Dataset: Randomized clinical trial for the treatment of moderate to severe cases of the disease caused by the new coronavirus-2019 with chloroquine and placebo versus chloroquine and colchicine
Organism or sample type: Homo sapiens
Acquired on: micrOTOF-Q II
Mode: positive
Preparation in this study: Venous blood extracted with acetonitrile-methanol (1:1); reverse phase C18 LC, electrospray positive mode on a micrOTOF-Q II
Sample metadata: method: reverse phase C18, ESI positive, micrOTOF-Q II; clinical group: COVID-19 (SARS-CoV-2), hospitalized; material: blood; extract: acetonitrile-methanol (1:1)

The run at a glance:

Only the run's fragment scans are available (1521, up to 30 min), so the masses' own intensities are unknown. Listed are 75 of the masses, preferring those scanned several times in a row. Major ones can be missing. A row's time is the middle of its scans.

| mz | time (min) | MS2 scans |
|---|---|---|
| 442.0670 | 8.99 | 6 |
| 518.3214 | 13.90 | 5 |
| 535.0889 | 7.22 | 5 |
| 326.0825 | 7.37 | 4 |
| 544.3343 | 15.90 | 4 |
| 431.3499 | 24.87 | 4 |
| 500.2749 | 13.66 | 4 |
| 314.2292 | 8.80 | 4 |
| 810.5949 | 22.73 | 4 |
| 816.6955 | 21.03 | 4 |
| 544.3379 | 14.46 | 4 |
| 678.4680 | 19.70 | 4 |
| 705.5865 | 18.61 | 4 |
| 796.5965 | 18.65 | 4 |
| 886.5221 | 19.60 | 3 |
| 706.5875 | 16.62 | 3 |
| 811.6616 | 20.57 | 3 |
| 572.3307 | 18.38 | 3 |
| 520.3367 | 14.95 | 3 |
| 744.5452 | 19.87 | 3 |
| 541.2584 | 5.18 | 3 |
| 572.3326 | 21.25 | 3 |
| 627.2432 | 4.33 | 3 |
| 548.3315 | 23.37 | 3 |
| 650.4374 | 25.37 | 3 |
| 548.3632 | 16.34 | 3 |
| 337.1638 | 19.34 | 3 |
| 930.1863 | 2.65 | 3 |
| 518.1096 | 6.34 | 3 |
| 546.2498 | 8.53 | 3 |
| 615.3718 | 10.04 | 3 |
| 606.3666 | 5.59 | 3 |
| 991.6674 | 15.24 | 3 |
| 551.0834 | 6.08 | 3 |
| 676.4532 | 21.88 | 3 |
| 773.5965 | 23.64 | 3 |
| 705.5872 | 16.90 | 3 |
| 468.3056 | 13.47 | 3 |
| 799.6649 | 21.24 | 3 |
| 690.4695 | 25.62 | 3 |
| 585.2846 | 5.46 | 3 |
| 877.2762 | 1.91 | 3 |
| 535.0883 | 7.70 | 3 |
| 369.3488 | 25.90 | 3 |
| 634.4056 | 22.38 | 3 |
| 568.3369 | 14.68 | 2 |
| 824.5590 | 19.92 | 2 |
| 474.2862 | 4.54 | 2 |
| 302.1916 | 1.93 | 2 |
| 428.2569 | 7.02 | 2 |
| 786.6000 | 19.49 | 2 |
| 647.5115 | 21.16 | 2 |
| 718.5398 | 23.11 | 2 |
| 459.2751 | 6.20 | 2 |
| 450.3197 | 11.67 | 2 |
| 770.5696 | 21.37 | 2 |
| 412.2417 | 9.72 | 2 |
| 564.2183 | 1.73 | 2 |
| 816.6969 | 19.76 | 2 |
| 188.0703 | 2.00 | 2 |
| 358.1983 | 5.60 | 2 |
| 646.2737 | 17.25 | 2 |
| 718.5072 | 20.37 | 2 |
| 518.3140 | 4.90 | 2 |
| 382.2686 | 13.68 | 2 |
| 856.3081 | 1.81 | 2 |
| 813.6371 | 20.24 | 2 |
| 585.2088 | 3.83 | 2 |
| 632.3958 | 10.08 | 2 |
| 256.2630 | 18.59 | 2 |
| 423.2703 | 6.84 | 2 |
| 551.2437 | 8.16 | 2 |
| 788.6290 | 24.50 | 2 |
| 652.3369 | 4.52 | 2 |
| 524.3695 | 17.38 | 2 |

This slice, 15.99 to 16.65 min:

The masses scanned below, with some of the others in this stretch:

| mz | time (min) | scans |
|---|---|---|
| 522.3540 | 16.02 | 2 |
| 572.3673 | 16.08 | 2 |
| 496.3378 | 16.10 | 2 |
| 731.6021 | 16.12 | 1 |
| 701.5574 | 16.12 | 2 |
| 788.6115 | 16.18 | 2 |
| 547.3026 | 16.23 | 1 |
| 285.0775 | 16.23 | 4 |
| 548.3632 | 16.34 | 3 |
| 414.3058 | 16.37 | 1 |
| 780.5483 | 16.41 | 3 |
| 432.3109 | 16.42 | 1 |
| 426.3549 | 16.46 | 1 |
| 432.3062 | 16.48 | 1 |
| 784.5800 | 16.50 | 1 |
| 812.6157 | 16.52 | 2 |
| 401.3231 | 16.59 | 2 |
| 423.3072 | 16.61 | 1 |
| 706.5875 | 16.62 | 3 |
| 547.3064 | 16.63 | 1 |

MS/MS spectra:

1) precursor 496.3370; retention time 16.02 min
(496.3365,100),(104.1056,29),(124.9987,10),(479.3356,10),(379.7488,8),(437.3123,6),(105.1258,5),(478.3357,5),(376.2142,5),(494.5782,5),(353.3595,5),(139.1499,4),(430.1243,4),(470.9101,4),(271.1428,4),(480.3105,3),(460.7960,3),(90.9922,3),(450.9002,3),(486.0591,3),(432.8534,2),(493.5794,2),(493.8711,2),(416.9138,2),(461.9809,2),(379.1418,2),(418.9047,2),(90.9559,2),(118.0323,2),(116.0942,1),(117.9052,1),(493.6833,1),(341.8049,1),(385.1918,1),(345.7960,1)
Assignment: Best ion formula, uncertain: C24H51NO7P+. Class: Glycerophospholipids.
Assigned peaks: 104.1056 C5H14NO+ | 124.9987 C2H6O4P+ | 271.1428 C14H24O3P+ | 480.3105 C23H47NO7P+ loss of CH4 | 496.3365 C24H51NO7P+ (precursor)

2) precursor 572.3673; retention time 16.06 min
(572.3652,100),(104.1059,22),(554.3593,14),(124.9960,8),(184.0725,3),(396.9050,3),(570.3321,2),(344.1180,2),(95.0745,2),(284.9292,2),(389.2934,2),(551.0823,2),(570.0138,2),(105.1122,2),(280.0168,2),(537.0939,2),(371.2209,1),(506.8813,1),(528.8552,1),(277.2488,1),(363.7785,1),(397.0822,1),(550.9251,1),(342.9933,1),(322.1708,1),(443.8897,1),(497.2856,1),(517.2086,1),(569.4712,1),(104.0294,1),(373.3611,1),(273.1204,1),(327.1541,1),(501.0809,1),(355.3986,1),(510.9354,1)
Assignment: Probably LPC 22:4, C30H54NO7P, as [M+H]+.
Assigned peaks: 104.1059 C5H14NO+ | 184.0725 C5H15NO4P+ | 277.2488 C19H33O+ | 327.1541 C13H28O7P+ | 554.3593 C30H53NO6P+ loss of H2O | 572.3652 C30H55NO7P+ (precursor)

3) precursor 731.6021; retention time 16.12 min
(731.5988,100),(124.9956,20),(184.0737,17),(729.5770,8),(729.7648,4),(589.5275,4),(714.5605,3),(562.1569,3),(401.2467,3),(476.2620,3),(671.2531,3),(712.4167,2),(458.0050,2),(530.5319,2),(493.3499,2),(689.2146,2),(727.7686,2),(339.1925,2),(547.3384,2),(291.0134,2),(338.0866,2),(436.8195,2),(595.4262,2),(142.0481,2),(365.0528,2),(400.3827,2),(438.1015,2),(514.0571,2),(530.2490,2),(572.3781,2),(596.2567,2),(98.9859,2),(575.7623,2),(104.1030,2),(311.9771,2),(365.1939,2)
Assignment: [M+H]+ of SM 36:1;O2, C41H83N2O6P (rule-based lipid annotation).
Assigned peaks: 142.0481 C6H8NO3+ | 530.5319 C36H68NO+ | 589.5275 C35H74O4P+ | 731.5988 C41H84N2O6P+ (precursor)

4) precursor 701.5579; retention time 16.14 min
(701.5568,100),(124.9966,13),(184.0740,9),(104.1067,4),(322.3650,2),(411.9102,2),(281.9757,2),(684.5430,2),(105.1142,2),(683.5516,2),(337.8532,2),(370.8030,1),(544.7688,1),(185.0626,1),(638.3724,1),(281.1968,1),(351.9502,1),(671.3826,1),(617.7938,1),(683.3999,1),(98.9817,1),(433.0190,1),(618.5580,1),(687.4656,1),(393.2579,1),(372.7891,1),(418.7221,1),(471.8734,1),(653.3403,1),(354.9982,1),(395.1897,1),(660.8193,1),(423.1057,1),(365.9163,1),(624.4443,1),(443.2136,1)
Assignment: SM 34:2;O2, C39H77N2O6P, [M+H]+; sphingomyelin by its class-specific fragments. Only the total of carbons and double bonds is known.
Assigned peaks: 104.1067 C5H14NO+ | 124.9966 C4HN2O3+ | 618.5580 C36H77NO4P+ loss of C3HNO2 | 683.5516 C39H76N2O5P+ loss of H2O | 701.5568 C39H78N2O6P+ (precursor)

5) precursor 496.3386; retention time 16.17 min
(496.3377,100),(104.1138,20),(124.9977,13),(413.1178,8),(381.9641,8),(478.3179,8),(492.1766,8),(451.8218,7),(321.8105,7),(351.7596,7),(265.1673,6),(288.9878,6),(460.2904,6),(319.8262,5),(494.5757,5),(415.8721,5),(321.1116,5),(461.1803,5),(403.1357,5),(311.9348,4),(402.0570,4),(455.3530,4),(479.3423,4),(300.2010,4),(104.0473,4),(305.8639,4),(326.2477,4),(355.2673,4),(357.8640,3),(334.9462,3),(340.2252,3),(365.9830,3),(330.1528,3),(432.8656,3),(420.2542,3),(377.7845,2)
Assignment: Best ion formula, uncertain: C24H51NO7P+. This scan alone may not settle the call.

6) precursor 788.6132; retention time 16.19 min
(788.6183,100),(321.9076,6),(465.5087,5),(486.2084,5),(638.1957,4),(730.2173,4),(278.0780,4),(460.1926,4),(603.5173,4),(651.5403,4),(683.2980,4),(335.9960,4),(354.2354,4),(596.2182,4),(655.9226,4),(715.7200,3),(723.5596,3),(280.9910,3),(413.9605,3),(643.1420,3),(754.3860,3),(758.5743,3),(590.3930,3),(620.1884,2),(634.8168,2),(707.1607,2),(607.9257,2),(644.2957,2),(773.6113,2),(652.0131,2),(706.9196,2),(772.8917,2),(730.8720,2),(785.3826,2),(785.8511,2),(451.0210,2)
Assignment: Best ion formula, uncertain: C44H85NO8P+. What was isolated is the M+2 isotope of that ion.

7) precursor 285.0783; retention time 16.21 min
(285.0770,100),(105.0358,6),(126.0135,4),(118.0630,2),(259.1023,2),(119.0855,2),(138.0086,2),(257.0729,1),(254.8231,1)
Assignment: Low-mass fragments fit 119.0855 C9H11+. Formula candidates: C13H17O5S+, score 0.27.

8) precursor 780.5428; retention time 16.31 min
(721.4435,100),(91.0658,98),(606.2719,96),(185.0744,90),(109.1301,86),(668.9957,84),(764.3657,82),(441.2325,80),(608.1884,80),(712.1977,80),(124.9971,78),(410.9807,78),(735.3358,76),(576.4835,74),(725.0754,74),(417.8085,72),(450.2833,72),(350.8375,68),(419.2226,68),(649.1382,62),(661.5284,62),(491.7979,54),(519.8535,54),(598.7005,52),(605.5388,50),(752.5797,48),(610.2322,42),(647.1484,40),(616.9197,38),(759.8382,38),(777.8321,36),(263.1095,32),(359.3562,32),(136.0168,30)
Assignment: Best ion formula, uncertain: C44H79NO8P+. This scan alone may not settle the call. Some main peaks are unassigned, so the spectrum may be mixed.

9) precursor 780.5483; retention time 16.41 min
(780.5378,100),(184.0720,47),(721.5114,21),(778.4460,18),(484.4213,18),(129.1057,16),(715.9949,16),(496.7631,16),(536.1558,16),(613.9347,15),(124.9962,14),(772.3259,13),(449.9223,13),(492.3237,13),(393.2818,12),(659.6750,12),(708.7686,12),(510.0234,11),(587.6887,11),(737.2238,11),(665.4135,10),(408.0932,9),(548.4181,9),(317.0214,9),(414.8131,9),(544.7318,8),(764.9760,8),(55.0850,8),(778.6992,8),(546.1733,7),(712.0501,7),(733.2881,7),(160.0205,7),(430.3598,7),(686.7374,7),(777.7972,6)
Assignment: Level 3: PC 36:5 | C44H78NO8P | [M+H]+.
Assigned peaks: 184.0720 C5H15NO4P+ | 492.3237 C28H47NO4P+ | 665.4135 C37H62O8P+ | 721.5114 C42H74O7P+ loss of C2H5NO

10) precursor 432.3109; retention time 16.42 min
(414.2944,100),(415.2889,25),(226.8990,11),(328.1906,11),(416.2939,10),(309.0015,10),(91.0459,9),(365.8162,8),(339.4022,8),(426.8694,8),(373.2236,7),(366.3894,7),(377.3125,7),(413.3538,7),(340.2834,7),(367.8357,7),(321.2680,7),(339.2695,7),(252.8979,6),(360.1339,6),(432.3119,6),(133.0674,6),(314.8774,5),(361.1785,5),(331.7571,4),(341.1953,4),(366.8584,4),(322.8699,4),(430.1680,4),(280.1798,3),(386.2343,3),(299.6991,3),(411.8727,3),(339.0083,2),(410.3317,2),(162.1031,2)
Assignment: Best ion formula, uncertain: C26H42NO4+.

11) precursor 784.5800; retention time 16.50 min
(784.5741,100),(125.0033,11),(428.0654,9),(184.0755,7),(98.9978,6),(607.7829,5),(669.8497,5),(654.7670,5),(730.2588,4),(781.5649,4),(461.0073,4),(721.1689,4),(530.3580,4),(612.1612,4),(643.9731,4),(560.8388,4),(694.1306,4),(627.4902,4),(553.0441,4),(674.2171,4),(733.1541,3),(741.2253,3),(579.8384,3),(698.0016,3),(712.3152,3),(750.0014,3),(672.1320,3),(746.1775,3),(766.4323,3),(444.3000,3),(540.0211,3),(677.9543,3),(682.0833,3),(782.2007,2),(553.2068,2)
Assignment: Best ion formula, uncertain: C44H83NO8P+.

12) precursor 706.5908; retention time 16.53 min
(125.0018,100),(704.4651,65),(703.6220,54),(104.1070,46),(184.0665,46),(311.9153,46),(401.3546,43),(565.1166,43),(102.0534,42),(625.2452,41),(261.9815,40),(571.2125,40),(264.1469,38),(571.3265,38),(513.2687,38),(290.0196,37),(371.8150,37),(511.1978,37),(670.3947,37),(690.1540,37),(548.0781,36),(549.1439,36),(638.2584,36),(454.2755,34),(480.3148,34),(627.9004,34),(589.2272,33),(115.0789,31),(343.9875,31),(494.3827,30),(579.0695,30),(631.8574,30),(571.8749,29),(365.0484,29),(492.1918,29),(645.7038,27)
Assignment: Best ion formula, uncertain: C39H82N2O6P+. What was isolated is the M+1 isotope of that ion.

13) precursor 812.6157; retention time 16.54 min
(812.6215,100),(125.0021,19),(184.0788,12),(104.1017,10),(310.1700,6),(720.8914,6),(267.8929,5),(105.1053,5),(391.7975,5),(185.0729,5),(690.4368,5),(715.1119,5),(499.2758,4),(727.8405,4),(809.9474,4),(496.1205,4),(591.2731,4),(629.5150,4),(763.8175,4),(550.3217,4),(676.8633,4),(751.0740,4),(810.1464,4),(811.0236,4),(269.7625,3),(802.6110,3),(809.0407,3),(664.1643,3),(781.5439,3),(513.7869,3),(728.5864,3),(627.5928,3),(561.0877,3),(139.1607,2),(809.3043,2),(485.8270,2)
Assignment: A weak lead: PC 38:3, C46H86NO8P, [M+H]+.

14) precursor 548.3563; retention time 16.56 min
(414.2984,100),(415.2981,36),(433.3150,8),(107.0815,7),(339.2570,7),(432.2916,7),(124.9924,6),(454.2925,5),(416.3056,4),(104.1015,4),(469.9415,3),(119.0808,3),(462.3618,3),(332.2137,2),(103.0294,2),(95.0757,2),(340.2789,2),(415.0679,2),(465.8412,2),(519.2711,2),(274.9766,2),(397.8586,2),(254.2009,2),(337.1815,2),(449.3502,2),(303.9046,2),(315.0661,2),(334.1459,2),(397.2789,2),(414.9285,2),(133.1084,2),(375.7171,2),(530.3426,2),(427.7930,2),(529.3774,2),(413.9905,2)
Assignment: Not annotated.

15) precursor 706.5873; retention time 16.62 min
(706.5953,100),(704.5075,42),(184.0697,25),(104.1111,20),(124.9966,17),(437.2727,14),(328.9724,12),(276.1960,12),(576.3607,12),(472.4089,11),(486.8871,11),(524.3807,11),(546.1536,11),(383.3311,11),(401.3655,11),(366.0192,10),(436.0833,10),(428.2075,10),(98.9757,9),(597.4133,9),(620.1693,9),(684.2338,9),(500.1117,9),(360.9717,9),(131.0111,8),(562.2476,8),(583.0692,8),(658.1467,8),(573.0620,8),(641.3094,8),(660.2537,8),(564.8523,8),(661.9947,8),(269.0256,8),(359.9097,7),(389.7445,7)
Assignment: Best ion formula, uncertain: C39H82N2O6P+. What was isolated is the M+1 isotope of that ion.

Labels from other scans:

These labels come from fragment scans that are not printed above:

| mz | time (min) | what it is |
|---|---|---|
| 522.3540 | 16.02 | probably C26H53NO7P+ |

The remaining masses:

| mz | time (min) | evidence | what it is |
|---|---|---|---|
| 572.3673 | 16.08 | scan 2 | likely LPC 22:4, C30H54NO7P [M+H]+ |
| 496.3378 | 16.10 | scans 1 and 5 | tentatively C24H51NO7P+ |
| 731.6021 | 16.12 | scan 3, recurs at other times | SM 36:1;O2, C41H83N2O6P [M+H]+ (perhaps background, or a peak's tail) |
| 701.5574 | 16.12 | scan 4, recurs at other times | SM 34:2;O2, C39H77N2O6P [M+H]+ (perhaps background, or a peak's tail) |
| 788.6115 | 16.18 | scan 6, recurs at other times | perhaps an isotope peak of C44H85NO8P+ (perhaps background, or a peak's tail) |
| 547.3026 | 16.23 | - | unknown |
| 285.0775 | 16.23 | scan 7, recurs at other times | unknown (perhaps background, or a peak's tail) |
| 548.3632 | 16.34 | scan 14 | unknown |
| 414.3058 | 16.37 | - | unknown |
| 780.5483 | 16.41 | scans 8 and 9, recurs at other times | PC 36:5, C44H78NO8P [M+H]+ (perhaps background, or a peak's tail) |
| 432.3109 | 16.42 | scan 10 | tentatively C26H42NO4+ |
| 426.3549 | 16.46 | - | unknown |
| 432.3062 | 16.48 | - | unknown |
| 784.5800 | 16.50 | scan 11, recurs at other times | tentatively C44H83NO8P+ (perhaps background, or a peak's tail) |
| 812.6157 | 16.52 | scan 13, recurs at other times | tentatively PC 38:3, C46H86NO8P [M+H]+ (perhaps background, or a peak's tail) |
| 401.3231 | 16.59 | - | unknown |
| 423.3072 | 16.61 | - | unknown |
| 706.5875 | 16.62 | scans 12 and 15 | perhaps an isotope peak of C39H82N2O6P+ |
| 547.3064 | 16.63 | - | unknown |